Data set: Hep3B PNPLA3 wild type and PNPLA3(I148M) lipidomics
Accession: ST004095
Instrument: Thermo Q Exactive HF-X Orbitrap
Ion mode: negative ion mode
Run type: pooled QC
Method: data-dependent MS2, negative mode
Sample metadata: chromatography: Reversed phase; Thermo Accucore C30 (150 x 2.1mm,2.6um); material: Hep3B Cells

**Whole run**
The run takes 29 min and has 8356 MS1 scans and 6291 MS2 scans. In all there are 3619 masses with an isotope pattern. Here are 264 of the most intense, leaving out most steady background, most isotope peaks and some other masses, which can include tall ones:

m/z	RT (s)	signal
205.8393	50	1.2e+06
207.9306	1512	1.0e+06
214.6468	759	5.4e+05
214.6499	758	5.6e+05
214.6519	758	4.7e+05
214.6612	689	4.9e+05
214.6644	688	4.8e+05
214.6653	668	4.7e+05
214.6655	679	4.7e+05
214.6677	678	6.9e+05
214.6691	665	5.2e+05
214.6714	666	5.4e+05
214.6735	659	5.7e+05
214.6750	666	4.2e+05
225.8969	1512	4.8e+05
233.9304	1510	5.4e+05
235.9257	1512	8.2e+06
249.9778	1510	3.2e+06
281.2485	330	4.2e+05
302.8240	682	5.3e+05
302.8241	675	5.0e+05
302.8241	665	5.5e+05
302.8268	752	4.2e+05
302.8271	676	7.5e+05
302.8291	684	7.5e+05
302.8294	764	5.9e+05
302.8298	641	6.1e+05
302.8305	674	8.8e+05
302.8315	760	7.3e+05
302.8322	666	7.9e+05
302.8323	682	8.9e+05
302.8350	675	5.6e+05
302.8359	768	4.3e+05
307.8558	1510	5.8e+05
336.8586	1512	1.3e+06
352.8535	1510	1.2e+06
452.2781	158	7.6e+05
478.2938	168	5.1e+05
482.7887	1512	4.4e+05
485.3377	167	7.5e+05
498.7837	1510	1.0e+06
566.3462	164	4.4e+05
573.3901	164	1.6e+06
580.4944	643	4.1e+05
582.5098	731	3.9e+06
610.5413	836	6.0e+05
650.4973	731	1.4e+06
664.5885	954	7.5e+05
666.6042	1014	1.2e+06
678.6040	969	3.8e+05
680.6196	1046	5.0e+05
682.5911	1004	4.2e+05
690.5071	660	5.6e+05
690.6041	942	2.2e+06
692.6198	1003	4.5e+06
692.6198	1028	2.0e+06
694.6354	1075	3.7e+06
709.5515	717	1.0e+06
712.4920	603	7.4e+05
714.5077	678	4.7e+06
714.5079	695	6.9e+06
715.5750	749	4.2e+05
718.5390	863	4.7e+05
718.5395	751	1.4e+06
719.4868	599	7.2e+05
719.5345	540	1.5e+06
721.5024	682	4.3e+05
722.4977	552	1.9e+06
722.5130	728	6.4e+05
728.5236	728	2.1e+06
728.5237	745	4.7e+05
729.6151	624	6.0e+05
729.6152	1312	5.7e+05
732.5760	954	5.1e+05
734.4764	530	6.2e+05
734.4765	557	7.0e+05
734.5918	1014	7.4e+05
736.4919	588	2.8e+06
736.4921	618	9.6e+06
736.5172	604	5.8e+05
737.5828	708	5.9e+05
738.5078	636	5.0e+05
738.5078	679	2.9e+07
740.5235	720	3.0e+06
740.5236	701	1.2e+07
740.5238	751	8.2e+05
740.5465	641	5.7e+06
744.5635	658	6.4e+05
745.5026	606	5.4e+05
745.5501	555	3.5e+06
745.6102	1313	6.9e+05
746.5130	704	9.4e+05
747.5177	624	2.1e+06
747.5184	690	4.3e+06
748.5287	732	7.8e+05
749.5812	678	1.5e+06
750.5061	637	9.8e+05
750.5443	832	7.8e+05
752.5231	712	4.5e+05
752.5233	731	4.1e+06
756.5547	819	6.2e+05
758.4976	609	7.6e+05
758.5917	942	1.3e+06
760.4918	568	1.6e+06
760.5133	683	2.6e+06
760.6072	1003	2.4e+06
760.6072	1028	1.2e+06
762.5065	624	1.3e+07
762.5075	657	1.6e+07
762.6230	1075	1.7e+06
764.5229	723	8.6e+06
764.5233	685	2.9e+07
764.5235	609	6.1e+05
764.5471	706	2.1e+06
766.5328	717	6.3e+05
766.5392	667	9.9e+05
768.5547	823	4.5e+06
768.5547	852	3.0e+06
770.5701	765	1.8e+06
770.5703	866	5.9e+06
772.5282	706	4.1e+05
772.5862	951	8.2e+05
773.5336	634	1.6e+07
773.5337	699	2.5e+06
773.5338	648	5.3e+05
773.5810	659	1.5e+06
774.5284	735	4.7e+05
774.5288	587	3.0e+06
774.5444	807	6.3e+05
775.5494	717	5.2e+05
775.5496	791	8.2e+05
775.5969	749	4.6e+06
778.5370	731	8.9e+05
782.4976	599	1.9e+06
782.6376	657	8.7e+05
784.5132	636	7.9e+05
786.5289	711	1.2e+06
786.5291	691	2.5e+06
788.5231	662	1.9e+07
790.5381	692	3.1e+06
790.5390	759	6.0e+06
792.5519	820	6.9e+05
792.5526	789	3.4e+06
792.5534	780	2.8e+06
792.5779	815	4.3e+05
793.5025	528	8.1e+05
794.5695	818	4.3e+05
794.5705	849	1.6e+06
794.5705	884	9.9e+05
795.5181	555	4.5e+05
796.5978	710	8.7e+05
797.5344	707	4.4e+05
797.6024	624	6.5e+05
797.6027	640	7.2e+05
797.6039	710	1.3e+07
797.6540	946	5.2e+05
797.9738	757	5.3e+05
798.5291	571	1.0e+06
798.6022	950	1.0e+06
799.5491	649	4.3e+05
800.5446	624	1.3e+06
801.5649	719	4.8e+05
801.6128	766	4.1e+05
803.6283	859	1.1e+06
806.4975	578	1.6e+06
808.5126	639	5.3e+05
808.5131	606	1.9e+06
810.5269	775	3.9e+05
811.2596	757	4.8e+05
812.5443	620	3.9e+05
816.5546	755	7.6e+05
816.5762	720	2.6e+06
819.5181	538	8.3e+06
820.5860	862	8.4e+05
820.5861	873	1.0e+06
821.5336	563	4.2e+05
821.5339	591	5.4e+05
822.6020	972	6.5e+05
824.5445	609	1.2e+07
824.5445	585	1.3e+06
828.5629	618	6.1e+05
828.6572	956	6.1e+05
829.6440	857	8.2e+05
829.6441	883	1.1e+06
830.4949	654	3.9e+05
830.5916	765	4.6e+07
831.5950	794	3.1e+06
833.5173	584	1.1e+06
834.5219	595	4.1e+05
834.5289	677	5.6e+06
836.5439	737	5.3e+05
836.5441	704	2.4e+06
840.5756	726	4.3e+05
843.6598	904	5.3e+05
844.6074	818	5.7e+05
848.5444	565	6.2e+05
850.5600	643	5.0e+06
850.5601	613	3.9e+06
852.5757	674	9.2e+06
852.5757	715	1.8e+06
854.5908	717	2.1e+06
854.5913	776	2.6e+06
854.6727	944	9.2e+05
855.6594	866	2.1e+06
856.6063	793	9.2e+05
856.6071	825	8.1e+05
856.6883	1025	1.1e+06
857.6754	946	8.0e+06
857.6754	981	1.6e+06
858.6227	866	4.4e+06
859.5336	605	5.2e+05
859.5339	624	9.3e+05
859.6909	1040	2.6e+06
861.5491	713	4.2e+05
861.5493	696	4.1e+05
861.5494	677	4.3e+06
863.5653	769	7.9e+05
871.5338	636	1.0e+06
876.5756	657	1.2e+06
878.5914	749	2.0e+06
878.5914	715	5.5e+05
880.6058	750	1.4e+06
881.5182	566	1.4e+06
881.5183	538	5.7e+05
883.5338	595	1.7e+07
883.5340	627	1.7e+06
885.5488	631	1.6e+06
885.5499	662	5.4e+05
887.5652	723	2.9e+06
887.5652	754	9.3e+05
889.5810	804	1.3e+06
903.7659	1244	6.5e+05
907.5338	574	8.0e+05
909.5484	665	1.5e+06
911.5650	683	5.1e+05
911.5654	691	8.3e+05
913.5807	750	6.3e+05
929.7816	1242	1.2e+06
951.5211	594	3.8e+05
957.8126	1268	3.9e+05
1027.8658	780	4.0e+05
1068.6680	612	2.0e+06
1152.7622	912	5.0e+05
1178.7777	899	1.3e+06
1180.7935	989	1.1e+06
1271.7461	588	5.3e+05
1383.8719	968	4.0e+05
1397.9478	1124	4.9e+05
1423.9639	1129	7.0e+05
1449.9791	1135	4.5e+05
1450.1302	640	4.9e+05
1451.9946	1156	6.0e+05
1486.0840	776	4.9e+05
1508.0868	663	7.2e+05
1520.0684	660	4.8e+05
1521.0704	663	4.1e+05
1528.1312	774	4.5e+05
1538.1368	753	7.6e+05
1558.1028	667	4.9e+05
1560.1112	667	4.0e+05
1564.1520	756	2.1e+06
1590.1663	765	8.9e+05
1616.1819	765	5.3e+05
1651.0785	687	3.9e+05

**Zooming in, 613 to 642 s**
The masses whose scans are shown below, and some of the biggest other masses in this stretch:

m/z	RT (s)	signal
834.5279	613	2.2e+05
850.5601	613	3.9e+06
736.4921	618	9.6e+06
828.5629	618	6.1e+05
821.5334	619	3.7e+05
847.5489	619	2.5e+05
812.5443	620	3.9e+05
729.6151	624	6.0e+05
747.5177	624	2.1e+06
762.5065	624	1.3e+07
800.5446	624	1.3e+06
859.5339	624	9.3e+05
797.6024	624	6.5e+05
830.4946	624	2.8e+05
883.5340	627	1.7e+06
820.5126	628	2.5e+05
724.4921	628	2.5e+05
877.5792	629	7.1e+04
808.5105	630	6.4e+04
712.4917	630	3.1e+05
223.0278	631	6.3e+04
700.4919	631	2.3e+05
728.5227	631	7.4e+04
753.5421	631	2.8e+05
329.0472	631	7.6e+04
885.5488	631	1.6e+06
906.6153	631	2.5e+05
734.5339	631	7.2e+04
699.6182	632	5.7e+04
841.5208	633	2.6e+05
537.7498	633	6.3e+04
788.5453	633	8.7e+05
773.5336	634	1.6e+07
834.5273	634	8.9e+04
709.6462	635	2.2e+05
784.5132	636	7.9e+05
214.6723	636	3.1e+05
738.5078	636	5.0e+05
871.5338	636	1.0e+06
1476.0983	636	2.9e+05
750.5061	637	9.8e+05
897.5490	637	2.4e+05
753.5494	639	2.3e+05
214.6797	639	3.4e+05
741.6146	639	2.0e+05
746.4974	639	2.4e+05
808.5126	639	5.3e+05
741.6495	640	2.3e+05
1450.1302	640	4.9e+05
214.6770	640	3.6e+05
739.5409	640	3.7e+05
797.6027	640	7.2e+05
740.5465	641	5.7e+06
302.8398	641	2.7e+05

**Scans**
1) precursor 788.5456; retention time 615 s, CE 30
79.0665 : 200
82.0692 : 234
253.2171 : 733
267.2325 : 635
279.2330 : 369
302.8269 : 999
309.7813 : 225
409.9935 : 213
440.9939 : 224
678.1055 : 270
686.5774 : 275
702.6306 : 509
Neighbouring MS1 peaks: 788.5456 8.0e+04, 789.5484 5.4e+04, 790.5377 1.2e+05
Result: Tentative composition C42H79NO10P-. A better scan would help confirm this. Much of the strong signal is not assigned to this ion.

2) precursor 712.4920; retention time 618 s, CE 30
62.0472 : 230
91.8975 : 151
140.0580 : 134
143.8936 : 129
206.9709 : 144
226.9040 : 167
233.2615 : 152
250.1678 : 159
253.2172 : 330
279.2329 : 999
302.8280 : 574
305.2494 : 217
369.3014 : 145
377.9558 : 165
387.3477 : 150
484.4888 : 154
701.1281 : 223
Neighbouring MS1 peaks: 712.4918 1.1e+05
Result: [M-H]- of PE 34:3, C39H72NO8P.

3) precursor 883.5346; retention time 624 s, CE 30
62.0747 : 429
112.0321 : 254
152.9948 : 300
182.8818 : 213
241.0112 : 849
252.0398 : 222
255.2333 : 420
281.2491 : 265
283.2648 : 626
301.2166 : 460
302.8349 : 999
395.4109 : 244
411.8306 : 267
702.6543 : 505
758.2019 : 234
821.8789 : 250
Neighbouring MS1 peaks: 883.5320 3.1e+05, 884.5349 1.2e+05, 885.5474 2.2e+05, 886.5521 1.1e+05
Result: [M-H]- of PI 18:0_20:5, C47H81O13P (rule-based lipid annotation). Double-bond positions are not determined.
Peaks: 152.9948 = C3H6O5P- | 241.0112 = C6H10O8P- | 255.2333 = C16H31O2- | 281.2491 = C18H33O2- | 283.2648 = C18H35O2- | 301.2166 = C20H29O2-

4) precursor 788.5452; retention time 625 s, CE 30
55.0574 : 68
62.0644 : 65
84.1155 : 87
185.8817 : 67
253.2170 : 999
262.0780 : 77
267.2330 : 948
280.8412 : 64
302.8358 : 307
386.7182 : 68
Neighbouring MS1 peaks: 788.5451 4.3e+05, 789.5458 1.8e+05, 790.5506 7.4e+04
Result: Tentative composition C42H79NO10P-.
Peaks: 253.2170 = C16H29O2- | 267.2330 = C17H31O2-

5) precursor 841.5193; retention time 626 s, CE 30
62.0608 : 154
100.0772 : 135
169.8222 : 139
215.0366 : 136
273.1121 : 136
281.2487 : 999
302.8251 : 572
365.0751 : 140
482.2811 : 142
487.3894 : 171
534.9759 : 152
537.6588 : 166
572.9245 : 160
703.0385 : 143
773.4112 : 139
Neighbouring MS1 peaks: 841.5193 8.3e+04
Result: Composition C43H79NaO12P-; not identified further. This ion alone may not settle the call. Much of the strong signal is not assigned to this ion.

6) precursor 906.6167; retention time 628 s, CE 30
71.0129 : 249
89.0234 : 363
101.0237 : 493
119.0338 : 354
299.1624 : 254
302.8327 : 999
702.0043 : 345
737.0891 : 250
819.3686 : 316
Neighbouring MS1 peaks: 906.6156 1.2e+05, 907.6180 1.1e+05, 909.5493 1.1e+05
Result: Tentative composition C47H88NO15-. Much of the strong signal is not assigned to this ion.

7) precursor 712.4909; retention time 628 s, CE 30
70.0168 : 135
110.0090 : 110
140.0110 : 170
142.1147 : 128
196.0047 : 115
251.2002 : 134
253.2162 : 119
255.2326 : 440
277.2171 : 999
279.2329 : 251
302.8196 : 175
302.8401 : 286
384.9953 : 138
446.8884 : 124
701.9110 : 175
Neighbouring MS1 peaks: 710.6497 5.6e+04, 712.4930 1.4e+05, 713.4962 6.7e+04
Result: Fragments are those of a phosphatidylethanolamine. Mass fits PE 16:0_18:3, C39H72NO8P, as [M-H]-.
Peaks: 110.0090 = CH4NO5- | 140.0110 = C2H7NO4P- | 253.2162 = C16H29O2- | 255.2326 = C16H31O2- | 277.2171 = C18H29O2- | 279.2329 = C18H31O2-

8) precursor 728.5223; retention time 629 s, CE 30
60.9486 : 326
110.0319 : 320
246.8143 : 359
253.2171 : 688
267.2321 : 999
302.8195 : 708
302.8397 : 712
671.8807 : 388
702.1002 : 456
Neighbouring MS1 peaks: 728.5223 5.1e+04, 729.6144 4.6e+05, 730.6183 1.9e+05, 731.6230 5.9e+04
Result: This mass peaks at the same time as that of scan 1, and together they fit one molecule, C40H76NO8P, as [M+CH3COO]- there and [M-H]- here. So this ion is probably C40H75NO8P-.

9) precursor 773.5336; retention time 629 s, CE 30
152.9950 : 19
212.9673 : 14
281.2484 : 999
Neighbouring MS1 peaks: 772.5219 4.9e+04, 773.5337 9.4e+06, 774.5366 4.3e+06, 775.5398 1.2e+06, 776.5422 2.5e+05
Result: Ion C42H78O10P-, likely [M-H]- of C42H79O10P; structure open. Likely class: Glycerophospholipids.
Peaks: 281.2484 = C18H33O2-

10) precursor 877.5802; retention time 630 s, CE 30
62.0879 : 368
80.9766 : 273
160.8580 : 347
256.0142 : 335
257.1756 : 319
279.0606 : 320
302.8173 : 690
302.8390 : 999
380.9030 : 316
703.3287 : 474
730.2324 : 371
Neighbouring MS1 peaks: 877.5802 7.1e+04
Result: Tentative composition C49H83NO10P-. The selected precursor is its M+1 isotope peak.

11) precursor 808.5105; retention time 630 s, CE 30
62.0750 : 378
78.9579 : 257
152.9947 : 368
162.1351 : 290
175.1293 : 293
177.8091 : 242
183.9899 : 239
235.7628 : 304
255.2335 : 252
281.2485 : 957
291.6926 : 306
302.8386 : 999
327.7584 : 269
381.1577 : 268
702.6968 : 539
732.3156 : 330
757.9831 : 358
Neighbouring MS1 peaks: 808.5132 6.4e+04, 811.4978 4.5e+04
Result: Tentative composition C44H75NO10P-. A better scan would help confirm this. Much of the strong signal is not assigned to this ion.

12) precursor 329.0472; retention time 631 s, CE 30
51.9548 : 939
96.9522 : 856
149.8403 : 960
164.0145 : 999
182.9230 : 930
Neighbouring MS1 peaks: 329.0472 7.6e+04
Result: Reads as inorganic or metal-containing ion.

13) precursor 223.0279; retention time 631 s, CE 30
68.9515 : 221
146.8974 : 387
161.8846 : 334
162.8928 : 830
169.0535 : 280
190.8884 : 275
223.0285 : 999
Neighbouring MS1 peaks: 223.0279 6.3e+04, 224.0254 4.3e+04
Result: Reads as inorganic or metal-containing ion.

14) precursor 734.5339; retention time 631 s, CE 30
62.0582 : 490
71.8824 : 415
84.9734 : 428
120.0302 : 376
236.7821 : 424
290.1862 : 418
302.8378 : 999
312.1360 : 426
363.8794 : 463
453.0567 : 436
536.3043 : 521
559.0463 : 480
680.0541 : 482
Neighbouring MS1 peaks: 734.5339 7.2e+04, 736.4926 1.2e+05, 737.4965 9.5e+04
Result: Tentative composition C39H77NO9P-. Much of the strong signal is not assigned to this ion.

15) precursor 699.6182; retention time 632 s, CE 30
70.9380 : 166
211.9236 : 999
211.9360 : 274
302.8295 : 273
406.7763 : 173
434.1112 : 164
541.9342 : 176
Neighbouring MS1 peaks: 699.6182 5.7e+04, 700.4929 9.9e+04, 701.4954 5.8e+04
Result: Reads as inorganic or metal-containing ion.

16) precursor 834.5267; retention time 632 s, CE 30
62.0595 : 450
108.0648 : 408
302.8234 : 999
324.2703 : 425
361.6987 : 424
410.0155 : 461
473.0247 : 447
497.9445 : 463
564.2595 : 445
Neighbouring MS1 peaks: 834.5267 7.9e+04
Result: Tentative composition C46H77NO10P-. A better scan would help confirm this. Much of the strong signal is not assigned to this ion.

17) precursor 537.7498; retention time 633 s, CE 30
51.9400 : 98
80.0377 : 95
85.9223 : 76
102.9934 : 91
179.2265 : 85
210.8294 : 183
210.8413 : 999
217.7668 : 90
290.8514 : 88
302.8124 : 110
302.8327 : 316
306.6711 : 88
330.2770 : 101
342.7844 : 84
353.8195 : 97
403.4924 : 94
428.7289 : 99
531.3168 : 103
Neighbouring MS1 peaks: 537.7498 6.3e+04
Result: Reads as inorganic or metal-containing ion.

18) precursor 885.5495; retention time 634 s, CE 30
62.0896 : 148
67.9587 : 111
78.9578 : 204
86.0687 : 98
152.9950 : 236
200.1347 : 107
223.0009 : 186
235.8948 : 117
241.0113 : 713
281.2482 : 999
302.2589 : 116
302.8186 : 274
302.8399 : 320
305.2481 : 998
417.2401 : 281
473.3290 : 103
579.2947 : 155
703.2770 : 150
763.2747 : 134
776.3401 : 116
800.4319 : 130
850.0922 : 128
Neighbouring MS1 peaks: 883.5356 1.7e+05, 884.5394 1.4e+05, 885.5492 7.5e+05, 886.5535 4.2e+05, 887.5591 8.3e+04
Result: [M-H]- of PI 18:1_20:3, C47H83O13P (rule-based lipid annotation). Chain lengths come from the fragments; sn-positions and double-bond positions are open.
Peaks: 152.9950 = C3H6O5P- | 223.0009 = C6H8O7P- | 241.0113 = C6H10O8P- | 281.2482 = C18H33O2- | 305.2481 = C20H33O2- | 417.2401 = C21H38O6P- | 579.2947 = C27H48O11P-

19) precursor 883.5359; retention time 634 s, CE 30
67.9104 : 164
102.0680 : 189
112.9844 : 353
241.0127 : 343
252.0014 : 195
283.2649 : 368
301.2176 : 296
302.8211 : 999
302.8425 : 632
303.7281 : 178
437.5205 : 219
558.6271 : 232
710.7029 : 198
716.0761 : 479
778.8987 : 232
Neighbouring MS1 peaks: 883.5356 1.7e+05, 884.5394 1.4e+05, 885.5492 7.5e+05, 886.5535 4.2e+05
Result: The fragments point to phosphatidylinositol: PI 18:0_20:5, C47H81O13P, [M-H]-.
Peaks: 283.2649 = C18H35O2- | 301.2176 = C20H29O2-

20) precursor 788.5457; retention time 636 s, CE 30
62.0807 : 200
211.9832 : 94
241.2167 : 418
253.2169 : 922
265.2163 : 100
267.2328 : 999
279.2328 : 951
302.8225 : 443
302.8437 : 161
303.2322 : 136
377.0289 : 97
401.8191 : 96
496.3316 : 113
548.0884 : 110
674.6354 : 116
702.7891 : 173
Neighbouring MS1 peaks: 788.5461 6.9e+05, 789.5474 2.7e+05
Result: Tentative composition C42H79NO10P-.
Peaks: 241.2167 = C15H29O2- | 253.2169 = C16H29O2- | 265.2163 = C17H29O2- | 267.2328 = C17H31O2- | 279.2328 = C18H31O2- | 303.2322 = C20H31O2- | 496.3316 = C28H49O5P-•

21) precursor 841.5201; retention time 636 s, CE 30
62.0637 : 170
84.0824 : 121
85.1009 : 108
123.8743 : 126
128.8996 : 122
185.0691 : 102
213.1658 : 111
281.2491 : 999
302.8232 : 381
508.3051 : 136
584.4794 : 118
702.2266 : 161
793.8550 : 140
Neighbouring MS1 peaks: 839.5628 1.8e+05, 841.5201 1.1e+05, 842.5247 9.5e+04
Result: Appears at about the same time as scan 9, and together they fit one molecule, C42H79O10P, as [M-H]- there and [M-H+HCOONa]- here. That would make the ion C43H79NaO12P-.

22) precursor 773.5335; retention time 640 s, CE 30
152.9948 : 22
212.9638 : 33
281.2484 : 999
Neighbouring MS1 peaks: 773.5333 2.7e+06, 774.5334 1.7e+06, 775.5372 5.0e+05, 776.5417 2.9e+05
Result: Ion C42H78O10P-, likely [M-H]- of C42H79O10P; structure open. Likely class: Glycerophospholipids.
Peaks: 281.2484 = C18H33O2-

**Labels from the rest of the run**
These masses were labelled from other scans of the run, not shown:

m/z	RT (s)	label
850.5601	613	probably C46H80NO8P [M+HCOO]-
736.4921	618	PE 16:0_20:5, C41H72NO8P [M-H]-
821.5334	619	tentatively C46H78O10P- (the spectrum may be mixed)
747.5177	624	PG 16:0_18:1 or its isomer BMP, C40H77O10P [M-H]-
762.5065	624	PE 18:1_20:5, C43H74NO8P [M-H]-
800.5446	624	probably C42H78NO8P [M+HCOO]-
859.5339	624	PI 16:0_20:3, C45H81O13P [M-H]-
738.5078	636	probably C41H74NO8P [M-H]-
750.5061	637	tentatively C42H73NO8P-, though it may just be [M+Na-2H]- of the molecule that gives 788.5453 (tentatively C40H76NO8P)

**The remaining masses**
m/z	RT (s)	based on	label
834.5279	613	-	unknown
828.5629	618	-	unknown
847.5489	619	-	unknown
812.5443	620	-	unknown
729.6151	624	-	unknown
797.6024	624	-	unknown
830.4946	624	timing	probably [M-H+HCOONa]- of the molecule that gives 762.5065 (PE 18:1_20:5)
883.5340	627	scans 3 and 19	PI 18:0_20:5, C47H81O13P [M-H]-
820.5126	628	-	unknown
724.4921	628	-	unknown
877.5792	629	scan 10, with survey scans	probably an isotope peak of 876.5762
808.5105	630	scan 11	tentatively C44H75NO10P- (the spectrum may be mixed)
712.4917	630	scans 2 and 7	likely PE 34:3, C39H72NO8P [M-H]-
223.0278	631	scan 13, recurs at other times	probably an inorganic or metal-containing ion (perhaps background, or a peak's tail)
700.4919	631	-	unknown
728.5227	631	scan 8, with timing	probably [M-H]- of the molecule that gives 788.5453 (tentatively C40H76NO8P)
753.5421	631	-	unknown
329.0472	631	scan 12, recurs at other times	probably an inorganic or metal-containing ion (perhaps background, or a peak's tail)
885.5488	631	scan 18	PI 18:1_20:3, C47H83O13P [M-H]-
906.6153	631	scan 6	tentatively C47H88NO15- (the spectrum may be mixed)
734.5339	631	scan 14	tentatively C39H77NO9P- (the spectrum may be mixed)
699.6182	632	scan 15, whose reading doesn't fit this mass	unknown
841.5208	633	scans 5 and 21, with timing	probably [M-H+HCOONa]- of the molecule that gives 773.5336 (C42H79O10P)
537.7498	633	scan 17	probably an inorganic or metal-containing ion
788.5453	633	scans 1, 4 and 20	tentatively C42H79NO10P- (the spectrum may be mixed), which with 728.5227 fits [M+CH3COO]- of C40H76NO8P
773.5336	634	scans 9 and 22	probably C42H79O10P [M-H]-
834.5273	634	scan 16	tentatively C46H77NO10P- (the spectrum may be mixed)
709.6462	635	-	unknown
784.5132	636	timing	probably [M+HCOO]- of the molecule that gives 738.5078 (C41H74NO8P)
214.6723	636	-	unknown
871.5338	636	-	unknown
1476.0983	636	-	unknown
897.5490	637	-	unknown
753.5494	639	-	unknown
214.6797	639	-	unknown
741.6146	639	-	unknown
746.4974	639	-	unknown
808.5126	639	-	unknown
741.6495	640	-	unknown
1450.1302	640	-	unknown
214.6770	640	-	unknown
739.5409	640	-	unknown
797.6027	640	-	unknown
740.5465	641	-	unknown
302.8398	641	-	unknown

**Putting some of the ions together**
- At 624 s, 2 masses probably come from one molecule, PE 18:1_20:5 (C43H74NO8P): 762.5065 [M-H]- and 830.4946 [M-H+HCOONa]-.
- At 633 s, 2 masses probably come from one molecule, C40H76NO8P: 788.5453 [M+CH3COO]- and 728.5227 [M-H]-.
- At 634 s, 2 masses probably come from one molecule, C42H79O10P: 773.5336 [M-H]- and 841.5208 [M-H+HCOONa]-.
- At 636 s, 2 masses probably come from one molecule, C41H74NO8P: 738.5078 [M-H]- and 784.5132 [M+HCOO]-.